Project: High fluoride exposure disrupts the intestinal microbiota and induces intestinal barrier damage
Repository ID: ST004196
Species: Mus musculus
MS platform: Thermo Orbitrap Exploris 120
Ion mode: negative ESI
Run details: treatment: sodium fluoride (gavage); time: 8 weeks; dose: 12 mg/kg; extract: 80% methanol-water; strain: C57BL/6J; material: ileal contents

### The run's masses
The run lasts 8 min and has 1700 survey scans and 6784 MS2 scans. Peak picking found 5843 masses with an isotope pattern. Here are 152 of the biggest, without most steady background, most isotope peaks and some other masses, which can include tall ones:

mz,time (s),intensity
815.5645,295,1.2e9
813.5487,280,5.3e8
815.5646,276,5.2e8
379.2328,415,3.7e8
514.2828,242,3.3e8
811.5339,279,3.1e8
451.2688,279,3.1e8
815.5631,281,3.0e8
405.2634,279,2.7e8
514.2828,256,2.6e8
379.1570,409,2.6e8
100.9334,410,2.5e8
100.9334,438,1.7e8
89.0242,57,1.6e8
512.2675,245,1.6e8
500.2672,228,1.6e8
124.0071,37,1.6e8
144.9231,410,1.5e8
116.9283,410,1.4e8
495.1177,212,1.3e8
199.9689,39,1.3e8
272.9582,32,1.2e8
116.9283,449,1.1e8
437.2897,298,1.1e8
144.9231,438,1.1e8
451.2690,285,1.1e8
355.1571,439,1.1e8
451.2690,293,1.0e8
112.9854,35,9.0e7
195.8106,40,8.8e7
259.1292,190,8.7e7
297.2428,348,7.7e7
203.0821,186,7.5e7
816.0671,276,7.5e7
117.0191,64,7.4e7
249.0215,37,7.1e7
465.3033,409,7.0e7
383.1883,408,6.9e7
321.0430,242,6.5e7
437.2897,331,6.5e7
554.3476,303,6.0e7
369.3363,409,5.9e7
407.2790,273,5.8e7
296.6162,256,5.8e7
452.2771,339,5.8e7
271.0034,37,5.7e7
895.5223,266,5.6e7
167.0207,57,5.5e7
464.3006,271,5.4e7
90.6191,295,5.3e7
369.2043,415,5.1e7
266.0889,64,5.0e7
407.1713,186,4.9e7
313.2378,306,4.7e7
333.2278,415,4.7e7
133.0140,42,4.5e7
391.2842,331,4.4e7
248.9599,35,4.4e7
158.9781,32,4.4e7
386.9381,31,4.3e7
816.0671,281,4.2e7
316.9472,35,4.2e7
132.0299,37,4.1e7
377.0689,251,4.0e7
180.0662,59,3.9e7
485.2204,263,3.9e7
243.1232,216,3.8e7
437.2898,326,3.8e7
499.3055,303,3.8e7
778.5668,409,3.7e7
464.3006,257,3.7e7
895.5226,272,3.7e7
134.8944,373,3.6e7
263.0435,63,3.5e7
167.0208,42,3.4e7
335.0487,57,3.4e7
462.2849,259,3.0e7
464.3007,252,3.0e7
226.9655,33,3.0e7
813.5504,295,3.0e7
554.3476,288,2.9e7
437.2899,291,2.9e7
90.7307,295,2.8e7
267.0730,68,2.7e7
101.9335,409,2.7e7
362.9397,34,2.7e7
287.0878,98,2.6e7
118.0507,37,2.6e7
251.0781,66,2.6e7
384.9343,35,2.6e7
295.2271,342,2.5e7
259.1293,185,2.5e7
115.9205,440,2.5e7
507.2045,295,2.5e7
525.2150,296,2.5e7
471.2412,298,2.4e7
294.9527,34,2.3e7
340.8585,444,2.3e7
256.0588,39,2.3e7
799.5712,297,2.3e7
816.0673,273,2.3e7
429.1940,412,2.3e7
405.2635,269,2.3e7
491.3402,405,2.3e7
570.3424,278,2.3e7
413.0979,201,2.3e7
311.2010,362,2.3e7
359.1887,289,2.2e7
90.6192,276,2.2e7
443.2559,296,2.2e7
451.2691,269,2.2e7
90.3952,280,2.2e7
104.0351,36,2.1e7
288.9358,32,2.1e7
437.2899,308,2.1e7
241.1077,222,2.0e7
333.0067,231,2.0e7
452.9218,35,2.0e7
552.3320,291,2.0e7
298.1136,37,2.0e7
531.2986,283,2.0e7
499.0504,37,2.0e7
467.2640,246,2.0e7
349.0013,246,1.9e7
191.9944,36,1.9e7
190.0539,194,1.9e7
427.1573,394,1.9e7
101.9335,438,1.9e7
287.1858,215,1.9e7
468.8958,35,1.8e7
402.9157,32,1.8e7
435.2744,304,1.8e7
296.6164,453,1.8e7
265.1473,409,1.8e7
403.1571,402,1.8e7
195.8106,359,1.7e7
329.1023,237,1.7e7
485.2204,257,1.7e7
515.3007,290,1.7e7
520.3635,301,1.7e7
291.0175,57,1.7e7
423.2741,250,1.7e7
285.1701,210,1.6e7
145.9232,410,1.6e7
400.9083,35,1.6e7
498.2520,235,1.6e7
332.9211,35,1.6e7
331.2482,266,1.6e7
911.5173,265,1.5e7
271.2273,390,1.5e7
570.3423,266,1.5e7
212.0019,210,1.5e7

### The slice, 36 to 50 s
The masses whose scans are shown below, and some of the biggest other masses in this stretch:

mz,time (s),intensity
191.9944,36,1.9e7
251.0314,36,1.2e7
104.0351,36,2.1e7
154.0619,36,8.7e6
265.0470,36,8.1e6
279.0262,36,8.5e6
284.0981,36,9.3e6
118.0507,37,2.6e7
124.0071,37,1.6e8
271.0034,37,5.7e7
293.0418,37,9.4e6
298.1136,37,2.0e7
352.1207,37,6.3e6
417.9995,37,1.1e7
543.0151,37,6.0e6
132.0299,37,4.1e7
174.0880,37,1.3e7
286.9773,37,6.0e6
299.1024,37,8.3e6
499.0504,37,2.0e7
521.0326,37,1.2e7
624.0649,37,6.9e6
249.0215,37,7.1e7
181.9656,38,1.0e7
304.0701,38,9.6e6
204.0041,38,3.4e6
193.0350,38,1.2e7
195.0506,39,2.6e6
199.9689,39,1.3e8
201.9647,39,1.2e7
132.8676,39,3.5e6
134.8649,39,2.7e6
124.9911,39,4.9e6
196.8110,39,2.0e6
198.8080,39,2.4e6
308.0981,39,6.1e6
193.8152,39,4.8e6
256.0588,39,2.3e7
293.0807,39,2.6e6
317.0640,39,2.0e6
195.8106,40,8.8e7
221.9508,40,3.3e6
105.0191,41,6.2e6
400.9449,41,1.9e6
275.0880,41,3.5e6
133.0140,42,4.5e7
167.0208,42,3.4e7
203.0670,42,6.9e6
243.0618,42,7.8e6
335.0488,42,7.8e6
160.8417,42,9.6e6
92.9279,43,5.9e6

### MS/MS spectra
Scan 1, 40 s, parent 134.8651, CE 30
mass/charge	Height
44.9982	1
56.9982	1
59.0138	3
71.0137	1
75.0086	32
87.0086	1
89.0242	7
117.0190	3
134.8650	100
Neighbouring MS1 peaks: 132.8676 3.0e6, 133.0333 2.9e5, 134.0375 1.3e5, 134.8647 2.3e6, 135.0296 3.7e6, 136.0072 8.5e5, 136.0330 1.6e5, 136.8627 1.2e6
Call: Unassigned. The spectrum may be mixed.

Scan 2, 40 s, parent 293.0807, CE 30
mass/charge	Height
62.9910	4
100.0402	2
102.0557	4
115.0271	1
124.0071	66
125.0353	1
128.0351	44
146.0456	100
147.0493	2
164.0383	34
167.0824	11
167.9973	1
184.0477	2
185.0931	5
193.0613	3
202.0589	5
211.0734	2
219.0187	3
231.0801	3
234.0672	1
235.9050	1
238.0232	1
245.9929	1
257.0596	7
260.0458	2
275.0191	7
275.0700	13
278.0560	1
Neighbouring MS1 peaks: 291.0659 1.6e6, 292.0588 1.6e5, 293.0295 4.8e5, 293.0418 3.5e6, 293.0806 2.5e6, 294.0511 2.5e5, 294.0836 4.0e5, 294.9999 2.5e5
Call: Tentative composition C10H17N2O6S-. Class: Carboxylic acids and derivatives. The spectrum may be mixed.
Assigned peaks:
  m/z 102.0557 C4H8NO2-
  m/z 124.0071 C2H6NO3S-
  m/z 128.0351 C5H6NO3-
  m/z 146.0456 C5H8NO4-
  m/z 164.0383 C5H10NO3S-
  m/z 167.0824 C8H11N2O2-
  m/z 185.0931 C8H13N2O3-
  m/z 257.0596 C10H13N2O4S- (loss of 2 H2O)
  m/z 275.0700 C10H15N2O5S- (loss of H2O)

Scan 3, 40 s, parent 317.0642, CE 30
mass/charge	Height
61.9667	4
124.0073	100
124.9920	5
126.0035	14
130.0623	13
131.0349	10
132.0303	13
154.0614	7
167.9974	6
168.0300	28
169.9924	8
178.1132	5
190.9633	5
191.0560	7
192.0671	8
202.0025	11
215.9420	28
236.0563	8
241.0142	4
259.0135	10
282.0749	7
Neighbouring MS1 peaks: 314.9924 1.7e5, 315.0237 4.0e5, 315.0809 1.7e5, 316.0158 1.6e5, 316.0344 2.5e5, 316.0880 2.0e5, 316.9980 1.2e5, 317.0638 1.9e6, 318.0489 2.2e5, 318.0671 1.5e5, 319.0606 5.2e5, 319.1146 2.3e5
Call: Tentative composition C10H18ClO9-. Another ion of the same compound would help confirm this.

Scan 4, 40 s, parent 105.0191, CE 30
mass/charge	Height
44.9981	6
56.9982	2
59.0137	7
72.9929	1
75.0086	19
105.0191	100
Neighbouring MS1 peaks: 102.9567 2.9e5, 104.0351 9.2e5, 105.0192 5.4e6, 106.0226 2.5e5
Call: Ion formula C3H5O4-; adduct and structure open. Class: Organooxygen compounds.
Assigned peaks:
  m/z 44.9981 CHO2- (loss of C2H4O2)
  m/z 56.9982 C2HO2- (loss of CH4O2)
  m/z 59.0137 C2H3O2- (loss of CH2O2)
  m/z 72.9929 C2HO3- (loss of CH4O)
  m/z 75.0086 C2H3O3- (loss of CH2O)
  m/z 105.0191 C3H5O4- (precursor)

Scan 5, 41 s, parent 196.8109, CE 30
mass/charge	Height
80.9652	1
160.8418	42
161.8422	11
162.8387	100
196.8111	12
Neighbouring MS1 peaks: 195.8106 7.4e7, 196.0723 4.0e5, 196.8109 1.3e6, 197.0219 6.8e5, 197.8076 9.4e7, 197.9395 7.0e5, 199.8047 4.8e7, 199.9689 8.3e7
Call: Reads as inorganic or metal-containing ion. The spectrum may be mixed.

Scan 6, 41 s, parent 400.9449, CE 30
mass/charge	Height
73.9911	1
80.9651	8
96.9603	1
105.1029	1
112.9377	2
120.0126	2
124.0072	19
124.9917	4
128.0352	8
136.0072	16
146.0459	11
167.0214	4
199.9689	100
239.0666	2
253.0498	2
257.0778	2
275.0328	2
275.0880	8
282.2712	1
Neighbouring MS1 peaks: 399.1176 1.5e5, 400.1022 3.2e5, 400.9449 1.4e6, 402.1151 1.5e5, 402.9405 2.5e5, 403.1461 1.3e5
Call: Possibly a dimer of the ion at 199.9689.

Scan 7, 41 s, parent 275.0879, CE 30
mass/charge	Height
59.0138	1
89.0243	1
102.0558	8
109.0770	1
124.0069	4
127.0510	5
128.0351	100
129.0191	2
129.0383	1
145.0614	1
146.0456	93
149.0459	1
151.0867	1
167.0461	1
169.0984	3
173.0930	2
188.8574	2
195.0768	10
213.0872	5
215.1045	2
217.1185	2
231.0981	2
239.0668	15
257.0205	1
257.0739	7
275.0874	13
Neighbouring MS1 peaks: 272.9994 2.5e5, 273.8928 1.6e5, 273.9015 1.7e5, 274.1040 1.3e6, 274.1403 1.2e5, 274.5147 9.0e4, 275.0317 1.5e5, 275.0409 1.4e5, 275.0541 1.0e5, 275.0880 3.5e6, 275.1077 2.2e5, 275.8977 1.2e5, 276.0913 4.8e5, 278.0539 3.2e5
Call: Ion formula C10H15N2O7-; adduct and structure open. Class: Carboxylic acids and derivatives.
Assigned peaks:
  m/z 102.0558 C4H8NO2-
  m/z 127.0510 C5H7N2O2-
  m/z 128.0351 C5H6NO3-
  m/z 146.0456 C5H8NO4-
  m/z 195.0768 C9H11N2O3- (loss of CH4O4)
  m/z 213.0872 C9H13N2O4- (loss of CH2O3)
  m/z 239.0668 C10H11N2O5- (loss of 2 H2O)
  m/z 275.0874 C10H15N2O7- (precursor)

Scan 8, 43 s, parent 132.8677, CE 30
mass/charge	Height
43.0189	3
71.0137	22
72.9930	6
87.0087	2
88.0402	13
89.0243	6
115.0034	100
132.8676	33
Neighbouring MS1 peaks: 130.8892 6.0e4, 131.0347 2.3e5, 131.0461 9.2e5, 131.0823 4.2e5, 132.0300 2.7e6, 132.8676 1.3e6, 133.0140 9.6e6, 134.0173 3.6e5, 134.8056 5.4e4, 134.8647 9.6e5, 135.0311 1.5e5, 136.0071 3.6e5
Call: Not annotated. The spectrum may be mixed.

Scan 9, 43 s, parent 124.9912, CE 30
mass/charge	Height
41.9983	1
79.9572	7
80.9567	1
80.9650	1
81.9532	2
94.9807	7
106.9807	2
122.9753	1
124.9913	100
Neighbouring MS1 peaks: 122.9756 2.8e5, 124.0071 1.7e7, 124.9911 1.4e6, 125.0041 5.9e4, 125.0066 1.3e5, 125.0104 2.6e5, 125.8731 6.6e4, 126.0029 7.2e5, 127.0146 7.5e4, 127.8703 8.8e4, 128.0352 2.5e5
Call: Likely Isethionic acid, O=S(=O)(O)CCO (C2H6O4S, [M-H]-). Class: Organic sulfonic acids and derivatives.
Assigned peaks:
  m/z 80.9650 HO3S- (loss of C2H4O)
  m/z 94.9807 CH3O3S- (loss of CH2O)
  m/z 106.9807 C2H3O3S- (loss of H2O)
  m/z 124.9913 C2H5O4S- (precursor)
Chance of each structure for C2H6O4S [M-H]-:
  0.86 Isethionic acid, O=S(=O)(O)CCO
  0.14 none of these

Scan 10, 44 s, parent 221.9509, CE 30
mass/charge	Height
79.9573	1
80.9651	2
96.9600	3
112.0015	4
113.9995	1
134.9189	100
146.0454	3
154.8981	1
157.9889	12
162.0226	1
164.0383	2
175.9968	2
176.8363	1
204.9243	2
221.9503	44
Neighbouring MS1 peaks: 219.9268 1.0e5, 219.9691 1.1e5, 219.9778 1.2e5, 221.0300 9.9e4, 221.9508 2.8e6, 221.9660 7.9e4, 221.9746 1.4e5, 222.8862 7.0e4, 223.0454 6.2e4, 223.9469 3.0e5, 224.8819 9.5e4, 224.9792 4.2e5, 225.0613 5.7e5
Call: Likely Cysteine-S-sulfate, NC(CSS(=O)(=O)O)C(=O)O (C3H7NO5S2, [M+Na-2H]-). Class: Carboxylic acids and derivatives. Another ion of the same compound would help confirm this.
Assigned peaks:
  m/z 112.0015 C2H3NNaO3-
  m/z 134.9189 NaO3S2- (loss of C3H5NO2)
  m/z 157.9889 C3H5NNaO3S- (loss of O2S)
  m/z 221.9503 C3H5NNaO5S2- (precursor)

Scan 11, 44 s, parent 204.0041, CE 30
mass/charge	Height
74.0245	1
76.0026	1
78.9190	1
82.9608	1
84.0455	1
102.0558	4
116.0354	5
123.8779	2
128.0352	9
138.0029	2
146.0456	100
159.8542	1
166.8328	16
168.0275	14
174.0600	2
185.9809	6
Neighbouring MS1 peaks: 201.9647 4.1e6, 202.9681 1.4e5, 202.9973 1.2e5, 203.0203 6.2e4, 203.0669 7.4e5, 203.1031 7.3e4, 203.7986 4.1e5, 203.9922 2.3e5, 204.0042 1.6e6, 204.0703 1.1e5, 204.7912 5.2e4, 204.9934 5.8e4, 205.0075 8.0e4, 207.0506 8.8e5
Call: Precursor loses HCl to 168.0275.

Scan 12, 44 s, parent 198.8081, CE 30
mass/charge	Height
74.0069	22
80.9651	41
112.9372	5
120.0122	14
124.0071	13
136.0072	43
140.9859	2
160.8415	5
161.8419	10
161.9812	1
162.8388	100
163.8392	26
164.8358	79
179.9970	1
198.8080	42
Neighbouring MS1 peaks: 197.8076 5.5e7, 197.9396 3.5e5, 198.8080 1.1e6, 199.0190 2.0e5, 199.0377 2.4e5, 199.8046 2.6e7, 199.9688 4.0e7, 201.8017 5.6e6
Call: Reads as inorganic or metal-containing ion.

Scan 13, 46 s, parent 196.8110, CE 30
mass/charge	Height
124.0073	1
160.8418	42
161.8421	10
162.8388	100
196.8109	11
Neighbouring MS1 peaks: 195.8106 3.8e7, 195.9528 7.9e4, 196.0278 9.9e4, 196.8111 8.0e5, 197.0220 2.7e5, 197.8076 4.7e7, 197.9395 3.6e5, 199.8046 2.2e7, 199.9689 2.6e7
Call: Reads as inorganic or metal-containing ion.

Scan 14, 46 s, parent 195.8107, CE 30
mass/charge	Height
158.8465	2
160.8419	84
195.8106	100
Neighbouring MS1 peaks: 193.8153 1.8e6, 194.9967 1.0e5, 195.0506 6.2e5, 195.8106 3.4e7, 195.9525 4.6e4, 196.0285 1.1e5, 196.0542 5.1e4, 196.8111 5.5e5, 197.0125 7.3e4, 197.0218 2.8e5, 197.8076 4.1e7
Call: Reads as inorganic or metal-containing ion.

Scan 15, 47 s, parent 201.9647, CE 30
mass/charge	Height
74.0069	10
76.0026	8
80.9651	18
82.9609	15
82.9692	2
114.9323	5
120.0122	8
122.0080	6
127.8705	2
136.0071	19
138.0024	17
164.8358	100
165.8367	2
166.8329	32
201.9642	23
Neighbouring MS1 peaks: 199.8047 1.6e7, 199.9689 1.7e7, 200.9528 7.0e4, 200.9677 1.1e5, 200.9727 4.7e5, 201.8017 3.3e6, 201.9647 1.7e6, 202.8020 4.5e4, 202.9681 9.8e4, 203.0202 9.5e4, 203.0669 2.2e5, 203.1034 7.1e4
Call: Tentative composition C3H5FNO4S2-. The spectrum may be mixed.

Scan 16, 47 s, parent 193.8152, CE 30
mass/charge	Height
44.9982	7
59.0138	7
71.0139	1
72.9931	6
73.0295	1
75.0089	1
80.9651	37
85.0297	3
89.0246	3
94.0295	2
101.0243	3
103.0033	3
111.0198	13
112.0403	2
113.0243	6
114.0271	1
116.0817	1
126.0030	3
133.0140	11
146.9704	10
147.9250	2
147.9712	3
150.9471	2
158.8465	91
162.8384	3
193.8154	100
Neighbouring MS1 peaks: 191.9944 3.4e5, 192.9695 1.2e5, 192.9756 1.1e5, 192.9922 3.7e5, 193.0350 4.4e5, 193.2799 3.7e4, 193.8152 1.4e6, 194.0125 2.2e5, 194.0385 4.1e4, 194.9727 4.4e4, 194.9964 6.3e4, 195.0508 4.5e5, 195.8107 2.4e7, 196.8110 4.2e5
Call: No annotation.

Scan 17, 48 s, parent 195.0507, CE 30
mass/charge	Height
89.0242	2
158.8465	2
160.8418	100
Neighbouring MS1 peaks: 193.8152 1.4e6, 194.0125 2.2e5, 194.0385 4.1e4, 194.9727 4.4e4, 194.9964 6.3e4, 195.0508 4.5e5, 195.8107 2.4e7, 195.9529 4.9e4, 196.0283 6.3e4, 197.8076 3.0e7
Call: Tentative composition C6H11O7-. Some main peaks are unassigned, so the spectrum may be mixed. The spectrum may be mixed.

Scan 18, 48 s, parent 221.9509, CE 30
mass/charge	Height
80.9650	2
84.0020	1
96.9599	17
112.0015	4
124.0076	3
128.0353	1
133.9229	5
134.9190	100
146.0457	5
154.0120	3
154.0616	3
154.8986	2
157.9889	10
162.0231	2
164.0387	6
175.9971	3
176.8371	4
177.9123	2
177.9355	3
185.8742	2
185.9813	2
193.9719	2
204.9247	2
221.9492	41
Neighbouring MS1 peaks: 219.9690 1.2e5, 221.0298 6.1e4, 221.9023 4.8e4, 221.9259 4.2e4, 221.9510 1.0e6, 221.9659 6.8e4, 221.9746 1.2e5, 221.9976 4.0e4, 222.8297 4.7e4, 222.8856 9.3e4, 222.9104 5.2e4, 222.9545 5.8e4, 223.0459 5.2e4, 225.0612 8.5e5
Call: Likely Cysteine-S-sulfate, NC(CSS(=O)(=O)O)C(=O)O (C3H7NO5S2, [M+Na-2H]-). Class: Carboxylic acids and derivatives. Another ion of the same compound would help confirm this.
Assigned peaks:
  m/z 96.9599 HO4S-
  m/z 112.0015 C2H3NNaO3-
  m/z 134.9190 NaO3S2- (loss of C3H5NO2)
  m/z 157.9889 C3H5NNaO3S- (loss of O2S)
  m/z 221.9492 C3H5NNaO5S2- (precursor)

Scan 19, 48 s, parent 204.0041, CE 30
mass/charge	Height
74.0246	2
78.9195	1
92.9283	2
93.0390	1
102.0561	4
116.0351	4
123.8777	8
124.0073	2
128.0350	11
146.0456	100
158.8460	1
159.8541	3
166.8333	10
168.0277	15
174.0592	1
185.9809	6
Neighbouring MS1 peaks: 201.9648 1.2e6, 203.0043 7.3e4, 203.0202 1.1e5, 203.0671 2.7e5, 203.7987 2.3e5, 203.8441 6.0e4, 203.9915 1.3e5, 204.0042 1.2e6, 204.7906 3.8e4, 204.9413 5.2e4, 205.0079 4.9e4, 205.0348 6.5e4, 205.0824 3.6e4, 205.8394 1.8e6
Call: Precursor loses HCl to 168.0277.

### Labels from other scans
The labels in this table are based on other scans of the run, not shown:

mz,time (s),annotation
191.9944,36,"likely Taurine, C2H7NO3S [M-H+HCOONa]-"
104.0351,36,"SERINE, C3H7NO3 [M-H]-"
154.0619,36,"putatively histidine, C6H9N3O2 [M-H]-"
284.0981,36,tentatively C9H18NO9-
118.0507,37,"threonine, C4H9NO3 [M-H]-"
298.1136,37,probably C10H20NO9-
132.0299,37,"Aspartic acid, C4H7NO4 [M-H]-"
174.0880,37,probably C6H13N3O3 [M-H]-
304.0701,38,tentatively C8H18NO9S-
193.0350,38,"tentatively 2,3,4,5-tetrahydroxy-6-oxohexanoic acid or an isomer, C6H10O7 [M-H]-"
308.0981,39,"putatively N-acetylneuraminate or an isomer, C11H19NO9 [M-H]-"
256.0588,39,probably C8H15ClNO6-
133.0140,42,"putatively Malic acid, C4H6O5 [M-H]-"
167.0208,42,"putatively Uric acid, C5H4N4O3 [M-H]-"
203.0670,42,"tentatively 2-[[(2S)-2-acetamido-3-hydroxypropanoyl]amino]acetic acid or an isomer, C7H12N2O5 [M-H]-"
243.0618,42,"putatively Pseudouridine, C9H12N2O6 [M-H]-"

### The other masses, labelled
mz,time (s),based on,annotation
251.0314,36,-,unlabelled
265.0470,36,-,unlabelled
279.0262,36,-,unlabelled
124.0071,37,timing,probably [M-H]- of the molecule that gives 191.9944 (likely Taurine)
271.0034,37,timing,probably [2M+Na-2H]- of the molecule that gives 191.9944 (likely Taurine)
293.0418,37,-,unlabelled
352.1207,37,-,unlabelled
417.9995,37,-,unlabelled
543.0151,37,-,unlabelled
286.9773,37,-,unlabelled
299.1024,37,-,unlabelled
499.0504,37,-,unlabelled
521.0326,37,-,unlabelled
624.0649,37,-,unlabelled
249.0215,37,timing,probably [2M-H]- of the molecule that gives 191.9944 (likely Taurine)
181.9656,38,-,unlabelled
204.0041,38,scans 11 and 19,unlabelled
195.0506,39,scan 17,tentatively C6H11O7- (the spectrum may be mixed)
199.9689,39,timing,probably [M-H]- of the molecule that gives 221.9508 (likely Cysteine-S-sulfate)
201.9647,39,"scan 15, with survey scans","probably an isotope peak of 199.9689, and not the ion that its scan alone suggests"
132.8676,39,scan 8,unlabelled
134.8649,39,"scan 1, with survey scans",probably an isotope peak of 132.8676
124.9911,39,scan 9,"likely Isethionic acid, C2H6O4S [M-H]-"
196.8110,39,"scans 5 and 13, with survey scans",probably an isotope peak of 195.8106
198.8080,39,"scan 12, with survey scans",probably an isotope peak of 195.8106
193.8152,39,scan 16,unlabelled
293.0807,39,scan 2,tentatively C10H17N2O6S- (the spectrum may be mixed)
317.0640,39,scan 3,tentatively C10H18ClO9-
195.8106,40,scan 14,probably an inorganic or metal-containing ion
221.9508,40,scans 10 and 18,"likely Cysteine-S-sulfate, C3H7NO5S2 [M+Na-2H]-"
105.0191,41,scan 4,C3H5O4-
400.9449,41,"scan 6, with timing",probably [2M-H]- of the molecule that gives 221.9508 (likely Cysteine-S-sulfate)
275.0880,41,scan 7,C10H15N2O7-
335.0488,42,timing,probably [2M-H]- of the molecule that gives 167.0208 (putatively Uric acid)
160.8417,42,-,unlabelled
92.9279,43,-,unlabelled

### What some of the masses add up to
- At 36 s, 4 masses probably come from one molecule, likely Taurine (C2H7NO3S): 191.9944 [M-H+HCOONa]-, 124.0071 [M-H]-, 249.0215 [2M-H]- and 271.0034 [2M+Na-2H]-.
- At 40 s, 3 masses probably come from one molecule, likely Cysteine-S-sulfate (C3H7NO5S2): 221.9508 [M+Na-2H]-, 199.9689 [M-H]- and 400.9449 [2M-H]-.
- At 42 s, 2 masses probably come from one molecule, putatively Uric acid (C5H4N4O3): 167.0208 [M-H]- and 335.0488 [2M-H]-.